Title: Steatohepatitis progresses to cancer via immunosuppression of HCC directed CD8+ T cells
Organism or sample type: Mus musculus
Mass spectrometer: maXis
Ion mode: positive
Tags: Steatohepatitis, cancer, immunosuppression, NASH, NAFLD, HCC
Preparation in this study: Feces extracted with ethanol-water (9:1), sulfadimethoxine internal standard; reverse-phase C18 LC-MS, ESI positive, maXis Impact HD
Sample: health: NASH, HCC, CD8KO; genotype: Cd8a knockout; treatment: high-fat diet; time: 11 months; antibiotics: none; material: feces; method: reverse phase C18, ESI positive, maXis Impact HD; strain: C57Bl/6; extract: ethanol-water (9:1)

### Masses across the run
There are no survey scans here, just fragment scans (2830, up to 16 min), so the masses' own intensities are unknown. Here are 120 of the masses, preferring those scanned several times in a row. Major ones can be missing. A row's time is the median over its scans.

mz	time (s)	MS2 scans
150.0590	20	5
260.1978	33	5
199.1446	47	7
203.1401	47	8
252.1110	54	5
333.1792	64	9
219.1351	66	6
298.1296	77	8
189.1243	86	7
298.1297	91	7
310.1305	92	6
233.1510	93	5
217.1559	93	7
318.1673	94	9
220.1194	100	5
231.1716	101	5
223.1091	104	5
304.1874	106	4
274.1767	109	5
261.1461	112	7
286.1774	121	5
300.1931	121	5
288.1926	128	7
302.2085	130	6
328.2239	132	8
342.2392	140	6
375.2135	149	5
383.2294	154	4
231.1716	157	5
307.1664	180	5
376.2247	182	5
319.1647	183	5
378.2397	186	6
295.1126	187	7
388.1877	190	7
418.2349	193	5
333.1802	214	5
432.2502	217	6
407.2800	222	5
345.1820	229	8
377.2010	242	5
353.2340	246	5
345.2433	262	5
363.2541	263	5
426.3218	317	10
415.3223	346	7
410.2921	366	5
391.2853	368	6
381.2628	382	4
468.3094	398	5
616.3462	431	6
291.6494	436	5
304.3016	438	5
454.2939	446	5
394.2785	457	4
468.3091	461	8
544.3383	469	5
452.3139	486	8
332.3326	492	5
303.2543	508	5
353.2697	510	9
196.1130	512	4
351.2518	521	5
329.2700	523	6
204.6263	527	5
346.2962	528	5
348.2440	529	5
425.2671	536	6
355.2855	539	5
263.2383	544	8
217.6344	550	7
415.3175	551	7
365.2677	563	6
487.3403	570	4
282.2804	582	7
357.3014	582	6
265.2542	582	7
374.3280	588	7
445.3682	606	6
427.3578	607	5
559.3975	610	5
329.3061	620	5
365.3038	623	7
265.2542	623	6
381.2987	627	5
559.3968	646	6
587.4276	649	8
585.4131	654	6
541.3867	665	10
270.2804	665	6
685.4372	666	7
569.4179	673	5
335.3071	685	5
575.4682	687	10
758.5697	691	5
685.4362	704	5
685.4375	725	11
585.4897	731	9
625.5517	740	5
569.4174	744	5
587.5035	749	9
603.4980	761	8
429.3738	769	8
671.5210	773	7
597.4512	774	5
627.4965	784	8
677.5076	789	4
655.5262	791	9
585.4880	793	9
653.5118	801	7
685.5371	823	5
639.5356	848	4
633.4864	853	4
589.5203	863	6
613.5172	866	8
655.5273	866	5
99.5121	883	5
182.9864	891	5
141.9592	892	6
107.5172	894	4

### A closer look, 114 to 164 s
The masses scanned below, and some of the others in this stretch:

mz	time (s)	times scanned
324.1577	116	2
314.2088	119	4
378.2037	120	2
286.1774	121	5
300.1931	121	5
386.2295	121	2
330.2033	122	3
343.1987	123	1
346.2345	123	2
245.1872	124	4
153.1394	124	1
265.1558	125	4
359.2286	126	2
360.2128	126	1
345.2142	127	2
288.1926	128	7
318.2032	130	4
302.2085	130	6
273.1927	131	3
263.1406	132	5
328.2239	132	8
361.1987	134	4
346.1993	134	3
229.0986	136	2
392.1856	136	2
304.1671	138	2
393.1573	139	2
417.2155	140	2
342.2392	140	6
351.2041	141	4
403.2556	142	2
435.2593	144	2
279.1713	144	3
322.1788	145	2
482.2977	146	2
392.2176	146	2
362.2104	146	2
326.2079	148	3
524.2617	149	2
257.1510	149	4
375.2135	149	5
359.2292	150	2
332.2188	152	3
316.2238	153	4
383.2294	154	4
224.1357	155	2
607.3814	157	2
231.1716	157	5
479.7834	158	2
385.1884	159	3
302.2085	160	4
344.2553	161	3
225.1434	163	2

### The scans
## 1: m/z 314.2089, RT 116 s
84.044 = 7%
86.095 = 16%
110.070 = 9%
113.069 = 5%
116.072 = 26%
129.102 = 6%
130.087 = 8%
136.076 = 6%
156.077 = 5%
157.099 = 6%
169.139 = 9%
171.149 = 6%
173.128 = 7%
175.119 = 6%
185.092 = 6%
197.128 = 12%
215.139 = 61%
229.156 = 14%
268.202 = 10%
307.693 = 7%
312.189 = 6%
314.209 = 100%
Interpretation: Ion C15H28N3O4+, likely [M+H]+ of C15H27N3O4; structure open.
Annotated peaks: 84.044: C4H6NO+ | 110.070: C5H8N3+ | 116.072: C5H10NO2+ | 129.102: C6H13N2O+ | 130.087: C6H12NO2+ | 136.076: C8H10NO+ | 156.077: C6H10N3O2+ | 157.099: C7H13N2O2+ | 171.149: C9H19N2O+ | 173.128: C8H17N2O2+ | 185.092: C8H13N2O3+ | 197.128: C10H17N2O2+ | 215.139: C10H19N2O3+ (C5H9NO lost) | 229.156: C11H21N2O3+ (C4H7NO lost) | 268.202: C14H26N3O2+ (CH2O2 lost) | 314.209: C15H28N3O4+ (precursor)

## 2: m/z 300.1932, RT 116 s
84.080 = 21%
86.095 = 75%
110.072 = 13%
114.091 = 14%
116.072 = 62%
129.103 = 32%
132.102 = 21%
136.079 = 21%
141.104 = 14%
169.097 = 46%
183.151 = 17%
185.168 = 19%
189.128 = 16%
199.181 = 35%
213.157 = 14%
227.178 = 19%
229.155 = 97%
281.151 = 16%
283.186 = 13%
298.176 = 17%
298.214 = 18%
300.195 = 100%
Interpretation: Ion formula probably C14H26N3O4+. A better scan would help confirm this.
Annotated peaks: 84.080: C5H10N+ | 110.072: C5H8N3+ | 114.091: C6H12NO+ | 116.072: C5H10NO2+ | 129.103: C6H13N2O+ | 132.102: C6H14NO2+ | 141.104: C7H13N2O+ | 169.097: C8H13N2O2+ | 189.128: C13H17O+ | 199.181: C11H23N2O+ | 229.155: C11H21N2O3+ (C3H5NO lost) | 300.195: C14H26N3O4+ (precursor)
Chance of each structure for C14H25N3O4 [M+H]+: Ala-Pro-Ile, CCC(C)C(NC(=O)C1CCCN1C(=O)C(C)N)C(=O)O, p=0.25 | Ala-Pro-Leu, CC(C)CC(NC(=O)C1CCCN1C(=O)C(C)N)C(=O)O, p=0.11 | Pro-Ala-Ile, CCC(C)C(NC(=O)C(C)NC(=O)C1CCCN1)C(=O)O, p=0.05 | not listed, p=0.59

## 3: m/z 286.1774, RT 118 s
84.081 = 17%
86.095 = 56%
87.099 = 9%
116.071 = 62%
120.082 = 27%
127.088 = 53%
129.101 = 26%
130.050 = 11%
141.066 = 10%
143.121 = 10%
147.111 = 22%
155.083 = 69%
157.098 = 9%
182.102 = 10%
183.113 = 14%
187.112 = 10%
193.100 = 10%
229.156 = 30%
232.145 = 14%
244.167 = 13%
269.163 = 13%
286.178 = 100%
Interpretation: Ion C13H24N3O4+, likely [M+H]+ of C13H23N3O4; structure open.
Annotated peaks: 84.081: C5H10N+ | 116.071: C5H10NO2+ | 120.082: C8H10N+ | 127.088: C6H11N2O+ | 130.050: C5H8NO3+ | 141.066: C6H9N2O2+ | 155.083: C7H11N2O2+ | 157.098: C7H13N2O2+ | 183.113: C9H15N2O2+ | 187.112: C11H13N3+• | 229.156: C11H21N2O3+ (C2H3NO lost) | 232.145: C13H18N3O+ (3 H2O lost) | 244.167: C11H22N3O3+ (C2H2O lost) | 286.178: C13H24N3O4+ (precursor)
Chance of each structure for C13H23N3O4 [M+H]+: CC(C)CC(N)C(=O)NCC(=O)N1CCCC1C(=O)O, p=0.15 | Gly-Leu-Pro, CC(C)CC(NC(=O)CN)C(=O)N1CCCC1C(=O)O, p=0.04 | not listed, p=0.81

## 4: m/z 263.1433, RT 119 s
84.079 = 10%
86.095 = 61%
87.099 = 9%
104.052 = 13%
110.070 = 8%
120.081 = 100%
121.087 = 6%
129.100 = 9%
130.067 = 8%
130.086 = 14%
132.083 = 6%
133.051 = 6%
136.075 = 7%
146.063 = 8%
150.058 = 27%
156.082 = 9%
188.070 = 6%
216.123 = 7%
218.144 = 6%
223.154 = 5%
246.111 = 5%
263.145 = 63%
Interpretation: Ion C11H23N2O3S+, likely [M+H]+ of C11H22N2O3S; structure open. Class: Carboxylic acids and derivatives. A better scan would help confirm this.
Annotated peaks: 120.081: C8H10N+ | 130.067: C9H8N+ | 130.086: C6H12NO2+ | 146.063: C6H12NOS+ | 150.058: C5H12NO2S+ | 263.145: C11H23N2O3S+ (precursor)
Chance of each structure for C11H22N2O3S [M+H]+: H-Ile-Met-OH, CCC(C)C(N)C(=O)NC(CCSC)C(=O)O, p=0.07 | Leu-met, CSCCC(NC(=O)C(N)CC(C)C)C(=O)O, p=0.03 | not listed, p=0.90

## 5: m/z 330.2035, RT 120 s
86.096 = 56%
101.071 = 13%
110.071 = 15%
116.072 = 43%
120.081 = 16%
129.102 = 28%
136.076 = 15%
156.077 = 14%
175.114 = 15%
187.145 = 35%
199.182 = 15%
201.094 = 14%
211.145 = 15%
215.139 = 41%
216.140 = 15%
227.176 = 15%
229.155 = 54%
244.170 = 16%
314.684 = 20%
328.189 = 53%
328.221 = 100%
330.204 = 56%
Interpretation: Ion formula probably C15H28N3O5+.
Annotated peaks: 86.096: C5H12N+ | 101.071: C4H9N2O+ | 110.071: C5H8N3+ | 116.072: C5H10NO2+ | 120.081: C8H10N+ | 129.102: C6H13N2O+ | 136.076: C8H10NO+ | 156.077: C6H10N3O2+ | 187.145: C9H19N2O2+ | 199.182: C11H23N2O+ | 211.145: C11H19N2O2+ | 215.139: C10H19N2O3+ | 227.176: C12H23N2O2+ | 229.155: C11H21N2O3+ | 330.204: C15H28N3O5+ (precursor)
Chance of each structure for C15H27N3O5 [M+H]+: Ile-Thr-Pro, CCC(C)C(N)C(=O)NC(C(=O)N1CCCC1C(=O)O)C(C)O, p=0.08 | Thr-Ile-Pro, CCC(C)C(NC(=O)C(N)C(C)O)C(=O)N1CCCC1C(=O)O, p=0.08 | Thr-Leu-Pro, CC(C)CC(NC(=O)C(N)C(C)O)C(=O)N1CCCC1C(=O)O, p=0.07 | not listed, p=0.77

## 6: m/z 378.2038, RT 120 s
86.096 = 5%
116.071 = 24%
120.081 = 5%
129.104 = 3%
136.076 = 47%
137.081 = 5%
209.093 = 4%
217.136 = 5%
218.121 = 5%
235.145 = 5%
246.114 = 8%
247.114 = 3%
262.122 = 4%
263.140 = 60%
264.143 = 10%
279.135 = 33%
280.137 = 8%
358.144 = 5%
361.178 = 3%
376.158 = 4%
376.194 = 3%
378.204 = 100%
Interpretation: [M+H]+ of C19H27N3O5; a weak lead is Val-Tyr-Pro, CC(C)C(N)C(=O)NC(Cc1ccc(O)cc1)C(=O)N1CCCC1C(=O)O or something close to it. Class: Carboxylic acids and derivatives.
Annotated peaks: 86.096: C5H12N+ | 116.071: C5H10NO2+ | 120.081: C8H10N+ | 129.104: C6H13N2O+ | 136.076: C8H10NO+ | 209.093: C10H13N2O3+ | 235.145: C13H19N2O2+ | 246.114: C14H16NO3+ | 247.114: C18H15O+ | 262.122: C18H16NO+ | 263.140: C14H19N2O3+ | 279.135: C14H19N2O4+ (C5H9NO lost) | 361.178: C19H25N2O5+ (NH3 lost) | 378.204: C19H28N3O5+ (precursor)
Chance of each structure for C19H27N3O5 [M+H]+: Val-Tyr-Pro, CC(C)C(N)C(=O)NC(Cc1ccc(O)cc1)C(=O)N1CCCC1C(=O)O, p=0.14 | Tyr-Val-Pro, CC(C)C(NC(=O)C(N)Cc1ccc(O)cc1)C(=O)N1CCCC1C(=O)O, p=0.04 | not listed, p=0.82

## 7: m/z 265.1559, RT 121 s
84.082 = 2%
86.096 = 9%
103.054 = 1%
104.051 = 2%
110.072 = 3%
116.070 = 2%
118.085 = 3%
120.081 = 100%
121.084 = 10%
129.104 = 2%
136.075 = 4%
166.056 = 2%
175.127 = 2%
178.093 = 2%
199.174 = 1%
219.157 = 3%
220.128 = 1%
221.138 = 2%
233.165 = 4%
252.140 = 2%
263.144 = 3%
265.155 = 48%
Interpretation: Ion C14H21N2O3+, likely [M+H]+ of C14H20N2O3; structure open. Class: Carboxylic acids and derivatives. A better scan would help confirm this.
Annotated peaks: 86.096: C5H12N+ | 120.081: C8H10N+ | 265.155: C14H21N2O3+ (precursor)

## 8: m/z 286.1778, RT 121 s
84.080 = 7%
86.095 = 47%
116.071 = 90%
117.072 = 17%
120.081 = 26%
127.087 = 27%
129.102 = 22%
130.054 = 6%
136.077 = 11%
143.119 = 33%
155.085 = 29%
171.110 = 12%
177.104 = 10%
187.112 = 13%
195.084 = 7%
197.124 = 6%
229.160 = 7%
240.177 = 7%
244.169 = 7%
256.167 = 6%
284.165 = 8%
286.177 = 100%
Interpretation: Ion C13H24N3O4+, likely [M+H]+ of C13H23N3O4; structure open. A better scan would help confirm this.
Annotated peaks: 116.071: C5H10NO2+ | 120.081: C8H10N+ | 127.087: C6H11N2O+ | 129.102: C6H13N2O+ | 136.077: C8H10NO+ | 143.119: C7H15N2O+ | 177.104: C10H13N2O+ | 187.112: C11H13N3+• | 256.167: C12H22N3O3+ (CH2O lost) | 286.177: C13H24N3O4+ (precursor)

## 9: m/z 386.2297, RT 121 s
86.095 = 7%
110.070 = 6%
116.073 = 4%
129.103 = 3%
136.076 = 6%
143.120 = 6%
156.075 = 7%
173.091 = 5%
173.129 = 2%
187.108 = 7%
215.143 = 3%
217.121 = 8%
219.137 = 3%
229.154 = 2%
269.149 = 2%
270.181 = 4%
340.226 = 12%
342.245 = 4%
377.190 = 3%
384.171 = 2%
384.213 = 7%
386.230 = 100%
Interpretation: Ion formula probably C18H32N3O6+. A better scan would help confirm this.

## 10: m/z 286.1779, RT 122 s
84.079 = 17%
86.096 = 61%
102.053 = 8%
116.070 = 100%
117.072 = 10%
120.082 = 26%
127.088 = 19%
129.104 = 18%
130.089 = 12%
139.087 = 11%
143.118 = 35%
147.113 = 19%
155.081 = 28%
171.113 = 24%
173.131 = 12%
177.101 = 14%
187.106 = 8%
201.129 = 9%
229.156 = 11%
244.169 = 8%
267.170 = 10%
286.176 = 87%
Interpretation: Ion C13H24N3O4+, likely [M+H]+ of C13H23N3O4; structure open. Class: Carboxylic acids and derivatives.
Annotated peaks: 86.096: C5H12N+ | 120.082: C8H10N+ | 127.088: C6H11N2O+ | 129.104: C6H13N2O+ | 139.087: C7H11N2O+ | 143.118: C7H15N2O+ | 147.113: C6H15N2O2+ | 155.081: C7H11N2O2+ | 171.113: C8H15N2O2+ | 229.156: C11H21N2O3+ (C2H3NO lost) | 286.176: C13H24N3O4+ (precursor)
Chance of each structure for C13H23N3O4 [M+H]+: CC(C)CC(N)C(=O)NCC(=O)N1CCCC1C(=O)O, p=0.19 | Ile-Gly-Pro, CCC(C)C(N)C(=O)NCC(=O)N1CCCC1C(=O)O, p=0.12 | Gly-Leu-Pro, CC(C)CC(NC(=O)CN)C(=O)N1CCCC1C(=O)O, p=0.10 | CCC(C)C(NC(N)=O)C(=O)N1CCCCC1C(=O)O, p=0.06 | Gly-Ile-Pro, CCC(C)C(NC(=O)CN)C(=O)N1CCCC1C(=O)O, p=0.05 | not listed, p=0.48

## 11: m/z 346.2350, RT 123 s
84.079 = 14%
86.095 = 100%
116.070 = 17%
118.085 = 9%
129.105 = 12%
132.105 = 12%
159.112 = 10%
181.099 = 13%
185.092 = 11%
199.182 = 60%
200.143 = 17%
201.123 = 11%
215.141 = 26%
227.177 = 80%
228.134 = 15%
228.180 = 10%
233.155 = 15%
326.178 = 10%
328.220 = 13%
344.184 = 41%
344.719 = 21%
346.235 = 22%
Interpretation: Composition C16H32N3O5+; not identified further. A better scan would help confirm this.

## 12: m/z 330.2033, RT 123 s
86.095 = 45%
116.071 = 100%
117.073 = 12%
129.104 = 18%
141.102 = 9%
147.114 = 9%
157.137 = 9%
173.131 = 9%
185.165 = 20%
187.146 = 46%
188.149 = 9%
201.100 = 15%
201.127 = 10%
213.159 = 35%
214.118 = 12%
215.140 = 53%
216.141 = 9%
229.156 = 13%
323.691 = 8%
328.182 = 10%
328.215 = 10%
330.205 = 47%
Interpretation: Ion C15H28N3O5+, likely [M+H]+ of C15H27N3O5; structure open. Class: Carboxylic acids and derivatives.
Annotated peaks: 116.071: C5H10NO2+ | 129.104: C6H13N2O+ | 141.102: C7H13N2O+ | 147.114: C6H15N2O2+ | 185.165: C10H21N2O+ | 187.146: C9H19N2O2+ | 201.127: C14H17O+ | 213.159: C11H21N2O2+ | 214.118: C9H16N3O3+ | 215.140: C10H19N2O3+ | 229.156: C11H21N2O3+ | 330.205: C15H28N3O5+ (precursor)
Chance of each structure for C15H27N3O5 [M+H]+: Thr-Ile-Pro, CCC(C)C(NC(=O)C(N)C(C)O)C(=O)N1CCCC1C(=O)O, p=0.11 | Ile-Thr-Pro, CCC(C)C(N)C(=O)NC(C(=O)N1CCCC1C(=O)O)C(C)O, p=0.10 | Leu-Thr-Pro, CC(C)CC(N)C(=O)NC(C(=O)N1CCCC1C(=O)O)C(C)O, p=0.09 | Thr-Leu-Pro, CC(C)CC(NC(=O)C(N)C(C)O)C(=O)N1CCCC1C(=O)O, p=0.09 | not listed, p=0.61

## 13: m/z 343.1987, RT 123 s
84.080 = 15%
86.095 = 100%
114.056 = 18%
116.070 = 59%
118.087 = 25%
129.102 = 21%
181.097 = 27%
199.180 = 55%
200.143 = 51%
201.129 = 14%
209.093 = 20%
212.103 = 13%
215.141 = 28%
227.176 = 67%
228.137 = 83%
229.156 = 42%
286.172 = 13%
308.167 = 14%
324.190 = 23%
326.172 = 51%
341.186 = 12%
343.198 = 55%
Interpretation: Ion formula probably C15H27N4O5+. A better scan would help confirm this.
Annotated peaks: 114.056: C5H8NO2+ | 116.070: C5H10NO2+ | 118.087: C5H12NO2+ | 129.102: C6H13N2O+ | 181.097: C9H13N2O2+ | 199.180: C11H23N2O+ | 200.143: C14H18N+ | 209.093: C10H13N2O3+ | 212.103: C9H14N3O3+ | 215.141: C10H19N2O3+ | 227.176: C12H23N2O2+ | 229.156: C11H21N2O3+ | 326.172: C15H24N3O5+ (NH3 lost) | 343.198: C15H27N4O5+ (precursor)
Chance of each structure for C15H26N4O5 [M+H]+: Asn-Pro-Ile, CCC(C)C(NC(=O)C1CCCN1C(=O)C(N)CC(N)=O)C(=O)O, p=0.13 | Asn-Pro-Leu, CC(C)CC(NC(=O)C1CCCN1C(=O)C(N)CC(N)=O)C(=O)O, p=0.03 | not listed, p=0.84

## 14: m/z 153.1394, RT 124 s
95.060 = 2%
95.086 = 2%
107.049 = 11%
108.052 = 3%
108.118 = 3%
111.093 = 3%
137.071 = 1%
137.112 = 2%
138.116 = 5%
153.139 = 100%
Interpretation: Ion formula probably C9H17N2+.

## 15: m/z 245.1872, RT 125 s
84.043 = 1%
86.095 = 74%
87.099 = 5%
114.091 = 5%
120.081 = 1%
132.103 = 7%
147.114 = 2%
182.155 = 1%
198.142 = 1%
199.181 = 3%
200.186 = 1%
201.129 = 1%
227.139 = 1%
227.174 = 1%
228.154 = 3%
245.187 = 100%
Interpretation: Composition C12H25N2O3+; not identified further. A better scan would help confirm this.

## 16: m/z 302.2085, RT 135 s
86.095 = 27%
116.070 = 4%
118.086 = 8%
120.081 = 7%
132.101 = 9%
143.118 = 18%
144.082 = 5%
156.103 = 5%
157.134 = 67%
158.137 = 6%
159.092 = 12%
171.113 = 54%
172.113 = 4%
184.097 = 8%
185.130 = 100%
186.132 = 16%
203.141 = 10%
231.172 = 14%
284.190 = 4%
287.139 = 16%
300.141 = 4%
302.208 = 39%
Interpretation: Ion C14H28N3O4+, likely [M+H]+ of C14H27N3O4; structure open.
Annotated peaks: 118.086: C5H12NO2+ | 120.081: C8H10N+ | 143.118: C7H15N2O+ | 144.082: C10H10N+ | 156.103: C8H14NO2+ | 157.134: C8H17N2O+ | 159.092: C10H11N2+ | 171.113: C8H15N2O2+ | 172.113: C12H14N+ | 184.097: C9H14NO3+ | 185.130: C9H17N2O2+ | 203.141: C9H19N2O3+ (C5H9NO lost) | 231.172: C11H23N2O3+ (C3H5NO lost) | 302.208: C14H28N3O4+ (precursor)
Chance of each structure for C14H27N3O4 [M+H]+: Ala-Leu-Val, CC(C)CC(NC(=O)C(C)N)C(=O)NC(C(=O)O)C(C)C, p=0.18 | Ala-Ile-Val, CCC(C)C(NC(=O)C(C)N)C(=O)NC(C(=O)O)C(C)C, p=0.09 | Ala-Val-Leu, CC(C)CC(NC(=O)C(NC(=O)C(C)N)C(C)C)C(=O)O, p=0.03 | not listed, p=0.70

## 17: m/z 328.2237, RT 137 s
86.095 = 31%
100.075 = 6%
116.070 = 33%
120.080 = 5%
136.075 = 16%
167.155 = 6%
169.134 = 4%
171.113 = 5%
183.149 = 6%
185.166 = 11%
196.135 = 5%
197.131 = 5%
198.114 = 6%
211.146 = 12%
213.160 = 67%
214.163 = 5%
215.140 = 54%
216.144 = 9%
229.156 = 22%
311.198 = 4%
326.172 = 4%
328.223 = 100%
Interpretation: Ion C16H30N3O4+, likely [M+H]+ of C16H29N3O4; structure open. Class: Carboxylic acids and derivatives.
Annotated peaks: 100.075: C5H10NO+ | 116.070: C5H10NO2+ | 120.080: C8H10N+ | 136.075: C8H10NO+ | 167.155: C10H19N2+ | 169.134: C9H17N2O+ | 171.113: C8H15N2O2+ | 183.149: C10H19N2O+ | 185.166: C10H21N2O+ | 196.135: C11H18NO2+ | 198.114: C10H16NO3+ | 211.146: C11H19N2O2+ | 213.160: C11H21N2O2+ | 215.140: C10H19N2O3+ | 229.156: C11H21N2O3+ (C5H9NO lost) | 311.198: C16H27N2O4+ (NH3 lost) | 328.223: C16H30N3O4+ (precursor)
Chance of each structure for C16H29N3O4 [M+H]+: Leu-Val-Pro, CC(C)CC(N)C(=O)NC(C(=O)N1CCCC1C(=O)O)C(C)C, p=0.06 | Ile-Val-Pro, CCC(C)C(N)C(=O)NC(C(=O)N1CCCC1C(=O)O)C(C)C, p=0.04 | Val-Leu-Pro, CC(C)CC(NC(=O)C(N)C(C)C)C(=O)N1CCCC1C(=O)O, p=0.03 | not listed, p=0.87

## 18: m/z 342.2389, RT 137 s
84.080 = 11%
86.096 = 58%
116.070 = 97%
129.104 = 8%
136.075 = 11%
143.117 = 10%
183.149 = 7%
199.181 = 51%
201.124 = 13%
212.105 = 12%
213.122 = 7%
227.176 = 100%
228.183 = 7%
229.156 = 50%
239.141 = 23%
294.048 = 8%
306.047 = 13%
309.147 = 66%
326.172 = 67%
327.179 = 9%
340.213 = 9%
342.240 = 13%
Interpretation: Ion C17H32N3O4+, likely [M+H]+ of C17H31N3O4; structure open.
Annotated peaks: 84.080: C5H10N+ | 86.096: C5H12N+ | 116.070: C5H10NO2+ | 183.149: C10H19N2O+ | 199.181: C11H23N2O+ | 201.124: C9H17N2O3+ | 212.105: C11H16O4+• | 227.176: C12H23N2O2+ | 229.156: C11H21N2O3+ | 239.141: C12H19N2O3+ | 342.240: C17H32N3O4+ (precursor)

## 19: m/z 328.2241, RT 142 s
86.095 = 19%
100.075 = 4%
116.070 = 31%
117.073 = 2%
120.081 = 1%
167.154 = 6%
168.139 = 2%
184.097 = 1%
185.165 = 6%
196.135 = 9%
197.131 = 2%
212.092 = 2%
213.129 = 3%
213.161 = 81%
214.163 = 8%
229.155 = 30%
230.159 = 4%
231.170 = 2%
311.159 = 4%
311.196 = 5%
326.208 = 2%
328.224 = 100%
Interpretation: Ion C16H30N3O4+, likely [M+H]+ of C16H29N3O4; structure open. Class: Carboxylic acids and derivatives.
Annotated peaks: 100.075: C5H10NO+ | 116.070: C5H10NO2+ | 167.154: C10H19N2+ | 185.165: C10H21N2O+ | 196.135: C11H18NO2+ | 213.161: C11H21N2O2+ | 229.155: C11H21N2O3+ (C5H9NO lost) | 311.196: C16H27N2O4+ (NH3 lost) | 328.224: C16H30N3O4+ (precursor)
Chance of each structure for C16H29N3O4 [M+H]+: Val-Leu-Pro, CC(C)CC(NC(=O)C(N)C(C)C)C(=O)N1CCCC1C(=O)O, p=0.15 | Val-Ile-Pro, CCC(C)C(NC(=O)C(N)C(C)C)C(=O)N1CCCC1C(=O)O, p=0.10 | Ile-Val-Pro, CCC(C)C(N)C(=O)NC(C(=O)N1CCCC1C(=O)O)C(C)C, p=0.05 | Leu-Val-Pro, CC(C)CC(N)C(=O)NC(C(=O)N1CCCC1C(=O)O)C(C)C, p=0.05 | not listed, p=0.65

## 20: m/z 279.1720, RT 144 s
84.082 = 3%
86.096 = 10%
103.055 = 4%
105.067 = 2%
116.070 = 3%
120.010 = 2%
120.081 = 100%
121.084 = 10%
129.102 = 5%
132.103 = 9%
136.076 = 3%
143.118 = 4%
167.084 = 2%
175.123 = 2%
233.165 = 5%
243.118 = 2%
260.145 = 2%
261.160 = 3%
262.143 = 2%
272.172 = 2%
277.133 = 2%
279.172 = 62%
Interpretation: Tentative: H-Phe-Leu-OH (C15H22N2O3, [M+H]+), CC(C)CC(NC(=O)C(N)Cc1ccccc1)C(=O)O, or a close isomer. Ambiguous: Phenylalanylisoleucine (CCC(C)C(NC(=O)C(N)Cc1ccccc1)C(=O)O) fits too. Class: Organic acids and derivatives > Carboxylic acids and derivatives.
Annotated peaks: 86.096: C5H12N+ | 103.055: C8H7+ | 120.081: C8H10N+ | 129.102: C6H13N2O+ | 132.103: C6H14NO2+ | 233.165: C14H21N2O+ (CH2O2 lost) | 279.172: C15H23N2O3+ (precursor)

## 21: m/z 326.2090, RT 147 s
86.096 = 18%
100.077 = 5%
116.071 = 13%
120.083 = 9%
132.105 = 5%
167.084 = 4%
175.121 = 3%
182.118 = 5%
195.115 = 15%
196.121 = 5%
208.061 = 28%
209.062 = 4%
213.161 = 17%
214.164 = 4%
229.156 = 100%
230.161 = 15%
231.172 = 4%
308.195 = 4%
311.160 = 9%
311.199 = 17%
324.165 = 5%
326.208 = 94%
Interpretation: Ion C16H28N3O4+, likely [M+H]+ of C16H27N3O4; structure open. Class: Polypeptides.
Annotated peaks: 86.096: C5H12N+ | 100.077: C5H10NO+ | 116.071: C5H10NO2+ | 182.118: C10H16NO2+ | 213.161: C11H21N2O2+ | 229.156: C11H21N2O3+ (C5H7NO lost) | 231.172: C11H23N2O3+ (C5H5NO lost) | 326.208: C16H28N3O4+ (precursor)
Chance of each structure for C16H27N3O4 [M+H]+: Pro-Pro-Ile, CCC(C)C(NC(=O)C1CCCN1C(=O)C1CCCN1)C(=O)O, p=0.16 | Pro-Pro-Leu, CC(C)CC(NC(=O)C1CCCN1C(=O)C1CCCN1)C(=O)O, p=0.03 | not listed, p=0.81

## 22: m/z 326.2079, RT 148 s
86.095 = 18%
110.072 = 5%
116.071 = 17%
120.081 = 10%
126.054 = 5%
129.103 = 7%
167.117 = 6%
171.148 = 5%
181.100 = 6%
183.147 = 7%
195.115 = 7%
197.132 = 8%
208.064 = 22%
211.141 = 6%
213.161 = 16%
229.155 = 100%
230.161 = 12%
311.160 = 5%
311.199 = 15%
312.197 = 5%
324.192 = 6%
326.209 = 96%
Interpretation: Ion C16H28N3O4+, likely [M+H]+ of C16H27N3O4; structure open. Class: Polypeptides.
Annotated peaks: 110.072: C5H8N3+ | 116.071: C5H10NO2+ | 120.081: C8H10N+ | 126.054: C6H8NO2+ | 129.103: C6H13N2O+ | 167.117: C9H15N2O+ | 171.148: C9H19N2O+ | 195.115: C10H15N2O2+ | 197.132: C15H17+ | 213.161: C11H21N2O2+ | 229.155: C11H21N2O3+ (C5H7NO lost) | 326.209: C16H28N3O4+ (precursor)
Chance of each structure for C16H27N3O4 [M+H]+: Pro-Pro-Ile, CCC(C)C(NC(=O)C1CCCN1C(=O)C1CCCN1)C(=O)O, p=0.16 | Pro-Pro-Leu, CC(C)CC(NC(=O)C1CCCN1C(=O)C1CCCN1)C(=O)O, p=0.03 | not listed, p=0.81

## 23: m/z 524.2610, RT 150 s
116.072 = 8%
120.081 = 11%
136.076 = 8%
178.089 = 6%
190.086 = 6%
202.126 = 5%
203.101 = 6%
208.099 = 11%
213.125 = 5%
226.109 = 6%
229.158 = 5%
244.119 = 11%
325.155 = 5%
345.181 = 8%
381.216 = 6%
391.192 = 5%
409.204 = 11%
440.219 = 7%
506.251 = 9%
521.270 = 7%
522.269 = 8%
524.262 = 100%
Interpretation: Losses from the precursor: H2O to 506.251. Small ions: 120.081 C8H10N+, 116.072 C5H10NO2+. Commonly read as 120.081 (phenylalanine immonium), though other structures fit. No formula scored well. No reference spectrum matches.

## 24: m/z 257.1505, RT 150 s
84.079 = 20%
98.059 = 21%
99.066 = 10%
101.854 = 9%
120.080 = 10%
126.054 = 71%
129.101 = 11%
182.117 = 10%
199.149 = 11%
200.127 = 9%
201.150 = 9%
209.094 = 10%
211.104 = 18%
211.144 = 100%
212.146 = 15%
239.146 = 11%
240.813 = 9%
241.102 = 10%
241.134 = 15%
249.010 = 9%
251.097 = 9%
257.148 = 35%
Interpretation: Ion C12H21N2O4+, likely [M+H]+ of C12H20N2O4; structure open. Class: Carboxylic acids and derivatives.
Annotated peaks: 98.059: C5H8NO+ | 120.080: C8H10N+ | 126.054: C6H8NO2+ | 182.117: C10H16NO2+ (C2H5NO2 lost) | 201.150: C11H21O3+ (CN2O lost) | 209.094: C10H13N2O3+ | 211.144: C11H19N2O2+ (CH2O2 lost) | 257.148: C12H21N2O4+ (precursor)
Chance of each structure for C12H20N2O4 [M+H]+: 2-amino-3-(4-hexyl-3-oxo-1,2-oxazol-5-yl)propanoic acid, CCCCCCc1c(CC(N)C(=O)O)o[nH]c1=O, p=0.10 | not listed, p=0.90

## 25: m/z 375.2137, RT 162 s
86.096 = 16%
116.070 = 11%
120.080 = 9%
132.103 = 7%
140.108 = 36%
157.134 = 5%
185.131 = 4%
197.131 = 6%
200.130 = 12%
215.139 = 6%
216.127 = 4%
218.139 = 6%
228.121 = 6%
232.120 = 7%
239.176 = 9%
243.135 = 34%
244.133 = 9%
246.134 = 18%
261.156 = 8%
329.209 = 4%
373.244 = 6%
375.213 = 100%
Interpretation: Ion formula probably C17H31N2O7+. A better scan would help confirm this.
Annotated peaks: 86.096: C5H12N+ | 116.070: C5H10NO2+ | 132.103: C6H14NO2+ | 140.108: C8H14NO+ | 157.134: C8H17N2O+ | 200.130: C10H18NO3+ | 215.139: C10H19N2O3+ | 218.139: C10H20NO4+ | 232.120: C10H18NO5+ | 239.176: C13H23N2O2+ | 243.135: C11H19N2O4+ | 244.133: C15H18NO2+ | 246.134: C11H20NO5+ | 329.209: C16H29N2O5+ (CH2O2 lost) | 375.213: C17H31N2O7+ (precursor)

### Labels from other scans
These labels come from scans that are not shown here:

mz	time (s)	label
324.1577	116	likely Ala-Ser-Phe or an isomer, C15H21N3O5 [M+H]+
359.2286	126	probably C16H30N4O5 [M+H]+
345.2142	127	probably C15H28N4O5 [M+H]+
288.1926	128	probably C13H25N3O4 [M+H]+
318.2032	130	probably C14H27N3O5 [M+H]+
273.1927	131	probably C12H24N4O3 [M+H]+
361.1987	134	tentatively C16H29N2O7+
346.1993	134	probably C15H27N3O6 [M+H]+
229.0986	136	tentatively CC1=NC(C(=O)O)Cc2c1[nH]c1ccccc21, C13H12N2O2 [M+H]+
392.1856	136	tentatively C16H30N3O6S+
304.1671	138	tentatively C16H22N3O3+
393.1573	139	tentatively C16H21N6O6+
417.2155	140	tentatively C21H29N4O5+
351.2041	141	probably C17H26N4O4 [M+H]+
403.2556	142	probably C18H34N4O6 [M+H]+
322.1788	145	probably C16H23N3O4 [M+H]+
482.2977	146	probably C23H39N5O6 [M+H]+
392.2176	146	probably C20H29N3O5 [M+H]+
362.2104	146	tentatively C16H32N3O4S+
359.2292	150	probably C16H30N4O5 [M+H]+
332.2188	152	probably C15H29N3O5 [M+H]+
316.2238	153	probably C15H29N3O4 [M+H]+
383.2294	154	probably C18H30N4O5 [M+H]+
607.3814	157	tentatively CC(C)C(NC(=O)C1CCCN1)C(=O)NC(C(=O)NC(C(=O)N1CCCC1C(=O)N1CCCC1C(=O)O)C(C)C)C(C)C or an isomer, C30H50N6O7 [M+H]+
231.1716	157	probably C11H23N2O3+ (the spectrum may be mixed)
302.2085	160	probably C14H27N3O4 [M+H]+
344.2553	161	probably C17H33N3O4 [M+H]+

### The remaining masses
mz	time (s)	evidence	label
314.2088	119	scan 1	probably C15H27N3O4 [M+H]+
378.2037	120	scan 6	tentatively Val-Tyr-Pro or an isomer, C19H27N3O5 [M+H]+
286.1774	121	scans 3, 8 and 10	probably C13H23N3O4 [M+H]+
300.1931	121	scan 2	tentatively C14H26N3O4+
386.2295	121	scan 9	tentatively C18H32N3O6+
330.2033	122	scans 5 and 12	probably C15H27N3O5 [M+H]+
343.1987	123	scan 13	tentatively C15H27N4O5+
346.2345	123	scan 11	probably C16H32N3O5+
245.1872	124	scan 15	probably C12H25N2O3+
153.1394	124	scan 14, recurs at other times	tentatively C9H17N2+ (perhaps background, or a peak's tail)
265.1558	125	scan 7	probably C14H20N2O3 [M+H]+
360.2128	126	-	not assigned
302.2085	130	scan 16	probably C14H27N3O4 [M+H]+
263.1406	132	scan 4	probably C11H22N2O3S [M+H]+
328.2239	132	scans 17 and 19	probably C16H29N3O4 [M+H]+
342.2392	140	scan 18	probably C17H31N3O4 [M+H]+
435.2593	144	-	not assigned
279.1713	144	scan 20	tentatively H-Phe-Leu-OH or an isomer, C15H22N2O3 [M+H]+
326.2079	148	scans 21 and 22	probably C16H27N3O4 [M+H]+
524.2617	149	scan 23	not assigned
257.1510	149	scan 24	probably C12H20N2O4 [M+H]+
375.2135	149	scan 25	tentatively C17H31N2O7+
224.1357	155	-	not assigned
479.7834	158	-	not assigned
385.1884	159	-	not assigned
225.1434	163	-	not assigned